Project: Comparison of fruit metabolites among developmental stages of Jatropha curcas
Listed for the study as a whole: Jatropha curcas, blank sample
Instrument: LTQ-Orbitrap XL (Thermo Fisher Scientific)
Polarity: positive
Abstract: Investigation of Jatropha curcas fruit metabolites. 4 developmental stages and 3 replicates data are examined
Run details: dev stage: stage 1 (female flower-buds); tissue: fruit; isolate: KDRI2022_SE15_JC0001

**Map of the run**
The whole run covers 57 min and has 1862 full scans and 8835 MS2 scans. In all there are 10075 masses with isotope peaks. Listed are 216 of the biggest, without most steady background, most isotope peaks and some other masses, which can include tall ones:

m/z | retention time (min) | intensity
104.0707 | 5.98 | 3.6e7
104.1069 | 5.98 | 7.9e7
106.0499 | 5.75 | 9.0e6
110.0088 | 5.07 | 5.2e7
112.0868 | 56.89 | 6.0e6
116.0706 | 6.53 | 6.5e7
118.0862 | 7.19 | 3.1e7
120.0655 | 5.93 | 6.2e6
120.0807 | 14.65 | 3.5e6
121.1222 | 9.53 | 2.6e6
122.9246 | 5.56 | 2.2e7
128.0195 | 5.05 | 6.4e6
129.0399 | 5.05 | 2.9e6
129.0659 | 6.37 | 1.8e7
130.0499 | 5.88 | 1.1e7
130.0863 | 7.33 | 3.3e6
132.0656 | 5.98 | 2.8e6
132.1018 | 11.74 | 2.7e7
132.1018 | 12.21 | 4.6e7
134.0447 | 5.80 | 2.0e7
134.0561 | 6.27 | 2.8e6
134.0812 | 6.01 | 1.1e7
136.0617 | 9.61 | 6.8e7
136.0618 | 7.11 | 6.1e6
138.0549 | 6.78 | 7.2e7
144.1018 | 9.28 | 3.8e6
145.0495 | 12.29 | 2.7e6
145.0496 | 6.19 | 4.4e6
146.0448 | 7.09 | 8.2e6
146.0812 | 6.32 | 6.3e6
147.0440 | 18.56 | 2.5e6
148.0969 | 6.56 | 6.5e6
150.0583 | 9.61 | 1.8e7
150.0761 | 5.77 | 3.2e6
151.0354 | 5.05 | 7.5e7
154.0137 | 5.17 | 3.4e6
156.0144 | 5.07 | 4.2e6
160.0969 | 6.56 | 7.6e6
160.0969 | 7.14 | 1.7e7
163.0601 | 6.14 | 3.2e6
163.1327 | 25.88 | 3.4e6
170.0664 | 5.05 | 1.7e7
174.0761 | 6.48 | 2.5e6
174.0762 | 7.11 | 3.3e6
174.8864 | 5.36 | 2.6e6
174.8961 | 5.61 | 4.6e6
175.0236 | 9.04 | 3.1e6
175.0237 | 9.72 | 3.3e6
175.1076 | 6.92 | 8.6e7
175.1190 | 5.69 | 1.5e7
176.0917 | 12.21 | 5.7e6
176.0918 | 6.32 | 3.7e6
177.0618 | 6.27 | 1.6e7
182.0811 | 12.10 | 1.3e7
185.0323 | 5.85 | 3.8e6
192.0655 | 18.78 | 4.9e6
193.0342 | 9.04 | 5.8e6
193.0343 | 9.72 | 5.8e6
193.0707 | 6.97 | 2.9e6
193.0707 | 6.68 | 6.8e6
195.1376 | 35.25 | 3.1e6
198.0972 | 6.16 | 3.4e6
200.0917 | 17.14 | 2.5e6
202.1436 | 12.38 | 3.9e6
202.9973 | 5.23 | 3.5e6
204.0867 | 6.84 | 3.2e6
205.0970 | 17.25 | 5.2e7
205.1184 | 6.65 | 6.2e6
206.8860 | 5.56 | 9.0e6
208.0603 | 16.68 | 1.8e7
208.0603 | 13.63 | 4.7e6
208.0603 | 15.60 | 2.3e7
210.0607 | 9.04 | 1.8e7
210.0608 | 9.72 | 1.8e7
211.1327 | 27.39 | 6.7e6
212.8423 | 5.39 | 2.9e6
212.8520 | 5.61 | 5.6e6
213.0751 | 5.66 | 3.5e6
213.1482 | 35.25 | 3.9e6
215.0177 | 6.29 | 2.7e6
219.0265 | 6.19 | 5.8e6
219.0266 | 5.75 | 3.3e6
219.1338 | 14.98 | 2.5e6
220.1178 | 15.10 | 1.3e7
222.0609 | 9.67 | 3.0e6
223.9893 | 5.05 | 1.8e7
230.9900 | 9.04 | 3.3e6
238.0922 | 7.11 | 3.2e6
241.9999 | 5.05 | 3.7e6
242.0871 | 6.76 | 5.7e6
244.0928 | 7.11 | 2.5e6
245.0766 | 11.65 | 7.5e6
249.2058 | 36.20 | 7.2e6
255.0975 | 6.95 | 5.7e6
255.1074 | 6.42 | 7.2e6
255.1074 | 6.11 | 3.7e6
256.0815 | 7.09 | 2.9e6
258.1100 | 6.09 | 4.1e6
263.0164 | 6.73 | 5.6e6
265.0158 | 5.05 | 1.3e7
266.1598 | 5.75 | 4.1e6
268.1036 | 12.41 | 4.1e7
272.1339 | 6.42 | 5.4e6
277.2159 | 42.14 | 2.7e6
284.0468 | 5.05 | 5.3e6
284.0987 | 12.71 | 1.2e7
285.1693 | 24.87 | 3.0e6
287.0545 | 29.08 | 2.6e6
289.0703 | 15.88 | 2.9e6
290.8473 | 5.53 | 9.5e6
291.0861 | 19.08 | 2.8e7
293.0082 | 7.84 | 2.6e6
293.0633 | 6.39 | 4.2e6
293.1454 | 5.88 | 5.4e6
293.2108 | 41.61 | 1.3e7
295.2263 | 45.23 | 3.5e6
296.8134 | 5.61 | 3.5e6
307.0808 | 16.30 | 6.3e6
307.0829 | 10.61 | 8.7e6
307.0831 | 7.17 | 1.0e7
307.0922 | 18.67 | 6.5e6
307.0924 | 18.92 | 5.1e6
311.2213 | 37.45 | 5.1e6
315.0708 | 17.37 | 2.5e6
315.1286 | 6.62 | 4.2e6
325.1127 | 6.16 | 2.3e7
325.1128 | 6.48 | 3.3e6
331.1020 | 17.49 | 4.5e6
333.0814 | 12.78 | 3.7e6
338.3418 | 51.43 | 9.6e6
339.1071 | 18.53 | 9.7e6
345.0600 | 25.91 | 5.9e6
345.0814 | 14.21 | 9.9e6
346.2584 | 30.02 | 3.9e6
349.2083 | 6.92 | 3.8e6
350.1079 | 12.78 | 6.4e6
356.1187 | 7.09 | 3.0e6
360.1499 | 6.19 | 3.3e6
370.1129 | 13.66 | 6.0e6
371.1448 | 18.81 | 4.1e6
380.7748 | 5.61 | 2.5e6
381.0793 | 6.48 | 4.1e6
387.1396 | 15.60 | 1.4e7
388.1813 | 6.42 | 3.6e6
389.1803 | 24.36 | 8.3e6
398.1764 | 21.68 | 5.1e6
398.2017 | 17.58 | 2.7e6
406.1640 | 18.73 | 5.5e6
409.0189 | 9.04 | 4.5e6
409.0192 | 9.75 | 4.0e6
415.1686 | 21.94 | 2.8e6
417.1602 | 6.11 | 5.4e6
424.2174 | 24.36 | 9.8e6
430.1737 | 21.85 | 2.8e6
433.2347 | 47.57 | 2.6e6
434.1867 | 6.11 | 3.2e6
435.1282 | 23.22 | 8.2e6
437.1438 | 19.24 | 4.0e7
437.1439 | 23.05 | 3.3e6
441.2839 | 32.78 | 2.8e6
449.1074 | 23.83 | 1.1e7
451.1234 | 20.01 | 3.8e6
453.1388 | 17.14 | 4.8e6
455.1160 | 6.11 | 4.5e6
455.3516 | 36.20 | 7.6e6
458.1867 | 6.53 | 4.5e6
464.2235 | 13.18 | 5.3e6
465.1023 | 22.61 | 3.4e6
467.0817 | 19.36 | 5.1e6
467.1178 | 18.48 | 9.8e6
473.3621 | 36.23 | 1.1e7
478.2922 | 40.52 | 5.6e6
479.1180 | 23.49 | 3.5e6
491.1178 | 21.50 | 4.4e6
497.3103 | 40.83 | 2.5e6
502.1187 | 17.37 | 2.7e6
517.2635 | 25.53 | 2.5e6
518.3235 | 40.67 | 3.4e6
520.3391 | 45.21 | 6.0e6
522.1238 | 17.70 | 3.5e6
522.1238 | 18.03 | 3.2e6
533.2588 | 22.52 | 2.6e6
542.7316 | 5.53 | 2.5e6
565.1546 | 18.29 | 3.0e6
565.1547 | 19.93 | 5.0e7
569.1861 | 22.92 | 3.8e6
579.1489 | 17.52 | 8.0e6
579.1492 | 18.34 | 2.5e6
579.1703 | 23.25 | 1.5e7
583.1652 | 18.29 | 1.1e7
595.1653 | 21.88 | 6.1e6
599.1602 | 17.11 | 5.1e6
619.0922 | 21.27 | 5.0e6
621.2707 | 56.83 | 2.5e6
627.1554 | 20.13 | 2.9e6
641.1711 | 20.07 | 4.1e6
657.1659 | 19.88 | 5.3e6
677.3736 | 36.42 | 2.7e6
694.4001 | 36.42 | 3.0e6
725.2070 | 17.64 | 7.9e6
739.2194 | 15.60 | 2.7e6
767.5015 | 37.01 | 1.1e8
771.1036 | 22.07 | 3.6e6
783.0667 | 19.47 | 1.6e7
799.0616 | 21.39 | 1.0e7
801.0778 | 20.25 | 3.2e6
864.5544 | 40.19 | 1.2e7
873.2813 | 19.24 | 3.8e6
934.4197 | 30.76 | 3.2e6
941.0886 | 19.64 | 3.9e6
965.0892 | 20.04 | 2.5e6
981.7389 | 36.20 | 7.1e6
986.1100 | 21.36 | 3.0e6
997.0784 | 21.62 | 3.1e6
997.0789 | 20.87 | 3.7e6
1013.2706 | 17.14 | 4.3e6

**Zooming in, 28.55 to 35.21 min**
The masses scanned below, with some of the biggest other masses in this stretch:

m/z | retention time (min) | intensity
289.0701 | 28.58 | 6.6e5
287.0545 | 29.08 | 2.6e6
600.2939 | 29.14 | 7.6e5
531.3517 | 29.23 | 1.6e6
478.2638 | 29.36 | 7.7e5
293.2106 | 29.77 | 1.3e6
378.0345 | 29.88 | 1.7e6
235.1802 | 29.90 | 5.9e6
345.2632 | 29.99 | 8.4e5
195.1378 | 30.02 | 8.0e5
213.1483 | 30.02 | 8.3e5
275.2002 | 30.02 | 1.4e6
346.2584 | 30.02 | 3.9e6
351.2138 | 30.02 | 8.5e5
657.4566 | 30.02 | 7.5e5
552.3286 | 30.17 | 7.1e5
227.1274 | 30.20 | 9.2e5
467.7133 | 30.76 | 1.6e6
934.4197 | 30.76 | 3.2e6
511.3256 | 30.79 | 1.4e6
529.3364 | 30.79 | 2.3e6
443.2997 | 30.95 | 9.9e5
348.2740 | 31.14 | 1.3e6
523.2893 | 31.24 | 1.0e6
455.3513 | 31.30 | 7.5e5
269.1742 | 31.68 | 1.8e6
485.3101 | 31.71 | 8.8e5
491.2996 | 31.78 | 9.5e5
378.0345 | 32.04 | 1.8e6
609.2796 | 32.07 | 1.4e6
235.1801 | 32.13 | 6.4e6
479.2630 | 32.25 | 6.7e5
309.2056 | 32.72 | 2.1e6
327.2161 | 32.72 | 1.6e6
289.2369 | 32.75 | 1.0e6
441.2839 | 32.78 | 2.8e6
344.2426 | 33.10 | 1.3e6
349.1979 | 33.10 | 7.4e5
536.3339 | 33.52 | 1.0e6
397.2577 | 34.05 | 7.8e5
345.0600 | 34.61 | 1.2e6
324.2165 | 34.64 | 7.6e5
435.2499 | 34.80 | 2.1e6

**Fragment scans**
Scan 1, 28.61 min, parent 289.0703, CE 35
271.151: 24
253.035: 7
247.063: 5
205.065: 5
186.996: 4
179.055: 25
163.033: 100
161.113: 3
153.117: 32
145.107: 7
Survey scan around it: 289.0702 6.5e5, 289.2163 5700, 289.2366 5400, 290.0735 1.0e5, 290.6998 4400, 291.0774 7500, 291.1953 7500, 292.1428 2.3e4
Best ion formula, uncertain: C15H13O6+. A better scan would help confirm this. Some main peaks are unassigned, so the spectrum may be mixed.

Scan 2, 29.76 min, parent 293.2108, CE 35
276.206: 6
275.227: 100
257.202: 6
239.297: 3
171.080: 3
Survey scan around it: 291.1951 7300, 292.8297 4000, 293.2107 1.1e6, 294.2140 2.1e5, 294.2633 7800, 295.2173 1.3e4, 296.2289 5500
Best ion formula, uncertain: C18H29O3+. A better scan would help confirm this. Some main peaks are unassigned, so the spectrum may be mixed.

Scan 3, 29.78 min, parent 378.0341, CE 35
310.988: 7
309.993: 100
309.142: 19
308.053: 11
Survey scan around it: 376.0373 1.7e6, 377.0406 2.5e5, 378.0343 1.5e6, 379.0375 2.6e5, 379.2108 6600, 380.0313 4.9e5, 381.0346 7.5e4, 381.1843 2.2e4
Reads as inorganic or metal-containing ion. A better scan would help confirm this.

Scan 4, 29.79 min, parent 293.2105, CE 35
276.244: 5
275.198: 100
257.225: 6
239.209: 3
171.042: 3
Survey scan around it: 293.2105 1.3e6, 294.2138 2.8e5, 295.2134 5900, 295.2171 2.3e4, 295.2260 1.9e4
Best ion formula, uncertain: C18H29O3+. A better scan would help confirm this.
Peak assignments:
275.198 C18H27O2+ loss of H2O

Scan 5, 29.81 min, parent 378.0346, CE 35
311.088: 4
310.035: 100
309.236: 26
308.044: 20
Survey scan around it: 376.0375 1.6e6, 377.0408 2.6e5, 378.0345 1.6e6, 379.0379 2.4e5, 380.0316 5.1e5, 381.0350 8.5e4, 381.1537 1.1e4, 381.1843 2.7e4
Reads as inorganic or metal-containing ion. A better scan would help confirm this.

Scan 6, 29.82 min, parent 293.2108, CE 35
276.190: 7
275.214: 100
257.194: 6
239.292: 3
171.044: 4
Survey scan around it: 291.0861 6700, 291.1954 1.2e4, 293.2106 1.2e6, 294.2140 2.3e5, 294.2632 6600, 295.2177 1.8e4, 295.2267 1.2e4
Best ion formula, uncertain: C18H29O3+. A better scan would help confirm this. Some main peaks are unassigned, so the spectrum may be mixed.

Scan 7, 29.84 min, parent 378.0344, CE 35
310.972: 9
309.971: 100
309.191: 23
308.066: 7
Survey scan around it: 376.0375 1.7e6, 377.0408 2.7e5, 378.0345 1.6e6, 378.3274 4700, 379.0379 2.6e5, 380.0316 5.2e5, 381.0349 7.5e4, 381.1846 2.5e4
Reads as inorganic or metal-containing ion.

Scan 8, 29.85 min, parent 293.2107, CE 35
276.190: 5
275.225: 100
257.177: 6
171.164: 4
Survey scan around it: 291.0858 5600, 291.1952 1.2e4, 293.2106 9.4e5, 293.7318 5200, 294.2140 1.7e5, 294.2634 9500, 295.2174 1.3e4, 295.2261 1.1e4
Best ion formula, uncertain: C18H29O3+. A better scan would help confirm this. Some main peaks are unassigned, so the spectrum may be mixed.

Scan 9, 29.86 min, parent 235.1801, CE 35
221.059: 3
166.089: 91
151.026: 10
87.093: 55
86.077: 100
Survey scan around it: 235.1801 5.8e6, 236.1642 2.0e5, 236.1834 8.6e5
Best ion formula, uncertain: C14H23N2O+. A better scan would help confirm this. Some main peaks are unassigned, so the spectrum may be mixed.

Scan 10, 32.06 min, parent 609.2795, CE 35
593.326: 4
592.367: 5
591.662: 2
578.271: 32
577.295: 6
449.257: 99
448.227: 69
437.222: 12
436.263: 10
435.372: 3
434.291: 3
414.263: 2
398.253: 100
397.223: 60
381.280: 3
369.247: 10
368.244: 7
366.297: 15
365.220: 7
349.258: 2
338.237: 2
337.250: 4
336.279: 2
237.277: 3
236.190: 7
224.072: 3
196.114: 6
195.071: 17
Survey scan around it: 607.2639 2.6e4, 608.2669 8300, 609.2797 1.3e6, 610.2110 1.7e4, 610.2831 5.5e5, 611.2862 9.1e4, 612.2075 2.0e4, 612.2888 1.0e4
Best ion formula, uncertain: C33H41N2O9+. A better scan would help confirm this.
Peak assignments:
196.114 C14H14N+
368.244 C20H34NO5+
397.223 C21H33O7+
436.263 C31H34NO+
448.227 C31H30NO2+

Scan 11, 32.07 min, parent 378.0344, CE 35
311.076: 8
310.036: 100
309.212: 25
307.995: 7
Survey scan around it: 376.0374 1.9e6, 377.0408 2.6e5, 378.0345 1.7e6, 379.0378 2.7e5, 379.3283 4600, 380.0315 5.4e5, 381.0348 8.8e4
Reads as inorganic or metal-containing ion. A better scan would help confirm this.

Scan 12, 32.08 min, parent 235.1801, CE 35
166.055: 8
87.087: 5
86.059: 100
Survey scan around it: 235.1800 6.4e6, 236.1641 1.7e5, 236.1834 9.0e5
Best ion formula, uncertain: C14H23N2O+.
Peak assignments:
86.059 C4H8NO+

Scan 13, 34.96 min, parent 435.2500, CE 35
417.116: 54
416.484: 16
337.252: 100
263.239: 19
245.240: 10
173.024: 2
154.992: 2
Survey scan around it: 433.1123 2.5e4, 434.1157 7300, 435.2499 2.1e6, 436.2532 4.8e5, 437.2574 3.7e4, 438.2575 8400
Likely the lipid LPA 18:2 (C21H39O7P, [M+H]+). A better scan would help confirm this.
Peak assignments:
263.239 C18H31O+
337.252 C17H38O4P+ loss of C4H2O3

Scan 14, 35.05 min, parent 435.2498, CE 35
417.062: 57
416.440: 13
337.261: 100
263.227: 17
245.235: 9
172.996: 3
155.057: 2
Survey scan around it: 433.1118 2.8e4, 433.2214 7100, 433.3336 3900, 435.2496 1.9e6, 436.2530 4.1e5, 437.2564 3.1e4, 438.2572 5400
Best ion formula, uncertain: C21H40O7P+. A better scan would help confirm this.

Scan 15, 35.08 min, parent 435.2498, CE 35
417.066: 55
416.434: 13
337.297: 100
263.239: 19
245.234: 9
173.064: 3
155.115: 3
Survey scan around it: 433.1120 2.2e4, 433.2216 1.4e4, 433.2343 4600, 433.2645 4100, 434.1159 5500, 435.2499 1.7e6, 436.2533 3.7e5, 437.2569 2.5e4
Best ion formula, uncertain: C21H40O7P+. A better scan would help confirm this. Some main peaks are unassigned, so the spectrum may be mixed.

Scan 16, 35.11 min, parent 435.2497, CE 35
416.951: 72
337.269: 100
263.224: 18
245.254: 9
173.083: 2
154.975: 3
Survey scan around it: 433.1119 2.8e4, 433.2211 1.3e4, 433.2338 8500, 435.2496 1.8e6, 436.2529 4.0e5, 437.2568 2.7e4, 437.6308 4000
Best ion formula, uncertain: C21H40O7P+. A better scan would help confirm this. Some main peaks are unassigned, so the spectrum may be mixed.

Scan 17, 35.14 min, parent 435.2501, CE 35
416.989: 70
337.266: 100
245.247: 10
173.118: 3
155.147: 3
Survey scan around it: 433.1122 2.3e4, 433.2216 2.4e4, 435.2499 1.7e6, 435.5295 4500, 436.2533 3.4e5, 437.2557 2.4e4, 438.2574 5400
Best ion formula, uncertain: C21H40O7P+. A better scan would help confirm this. Some main peaks are unassigned, so the spectrum may be mixed.

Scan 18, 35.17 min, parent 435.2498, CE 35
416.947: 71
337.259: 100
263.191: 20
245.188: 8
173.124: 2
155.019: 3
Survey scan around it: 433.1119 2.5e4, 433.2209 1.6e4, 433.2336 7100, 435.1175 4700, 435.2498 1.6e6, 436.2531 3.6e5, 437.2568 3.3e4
Best ion formula, uncertain: C21H40O7P+. A better scan would help confirm this.

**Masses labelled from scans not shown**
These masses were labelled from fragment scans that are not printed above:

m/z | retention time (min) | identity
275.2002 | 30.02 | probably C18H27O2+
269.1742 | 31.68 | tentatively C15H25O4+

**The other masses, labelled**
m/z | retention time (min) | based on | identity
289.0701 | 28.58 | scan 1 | tentatively C15H13O6+ (the spectrum may be mixed)
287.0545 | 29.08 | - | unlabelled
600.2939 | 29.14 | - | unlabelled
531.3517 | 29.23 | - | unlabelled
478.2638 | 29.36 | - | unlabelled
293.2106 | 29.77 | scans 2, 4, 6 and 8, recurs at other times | tentatively C18H29O3+ (the spectrum may be mixed) (perhaps background, or a peak's tail)
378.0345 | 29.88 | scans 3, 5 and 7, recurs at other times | probably an inorganic or metal-containing ion (perhaps background, or a peak's tail)
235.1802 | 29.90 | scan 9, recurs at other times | tentatively C14H23N2O+ (the spectrum may be mixed) (perhaps background, or a peak's tail)
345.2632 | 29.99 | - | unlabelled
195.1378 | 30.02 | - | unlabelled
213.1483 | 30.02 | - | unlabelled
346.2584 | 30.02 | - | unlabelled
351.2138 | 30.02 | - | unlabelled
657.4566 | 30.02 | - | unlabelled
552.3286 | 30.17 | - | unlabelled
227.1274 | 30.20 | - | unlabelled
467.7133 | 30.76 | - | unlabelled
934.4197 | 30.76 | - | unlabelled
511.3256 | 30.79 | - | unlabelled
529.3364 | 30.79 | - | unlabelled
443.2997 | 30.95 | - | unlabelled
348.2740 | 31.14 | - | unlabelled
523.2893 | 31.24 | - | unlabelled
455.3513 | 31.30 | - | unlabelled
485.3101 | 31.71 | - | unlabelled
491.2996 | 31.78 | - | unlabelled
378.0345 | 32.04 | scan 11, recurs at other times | probably an inorganic or metal-containing ion (perhaps background, or a peak's tail)
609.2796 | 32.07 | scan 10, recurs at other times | tentatively C33H41N2O9+ (perhaps background, or a peak's tail)
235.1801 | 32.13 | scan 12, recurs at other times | tentatively C14H23N2O+ (perhaps background, or a peak's tail)
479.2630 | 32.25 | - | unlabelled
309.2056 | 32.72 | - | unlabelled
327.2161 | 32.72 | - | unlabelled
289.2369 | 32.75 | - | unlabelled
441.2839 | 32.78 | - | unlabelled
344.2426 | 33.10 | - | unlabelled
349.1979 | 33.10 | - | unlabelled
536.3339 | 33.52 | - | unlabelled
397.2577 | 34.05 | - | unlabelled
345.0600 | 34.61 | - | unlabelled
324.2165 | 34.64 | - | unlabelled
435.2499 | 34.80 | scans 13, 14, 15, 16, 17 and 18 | likely LPA 18:2, C21H39O7P [M+H]+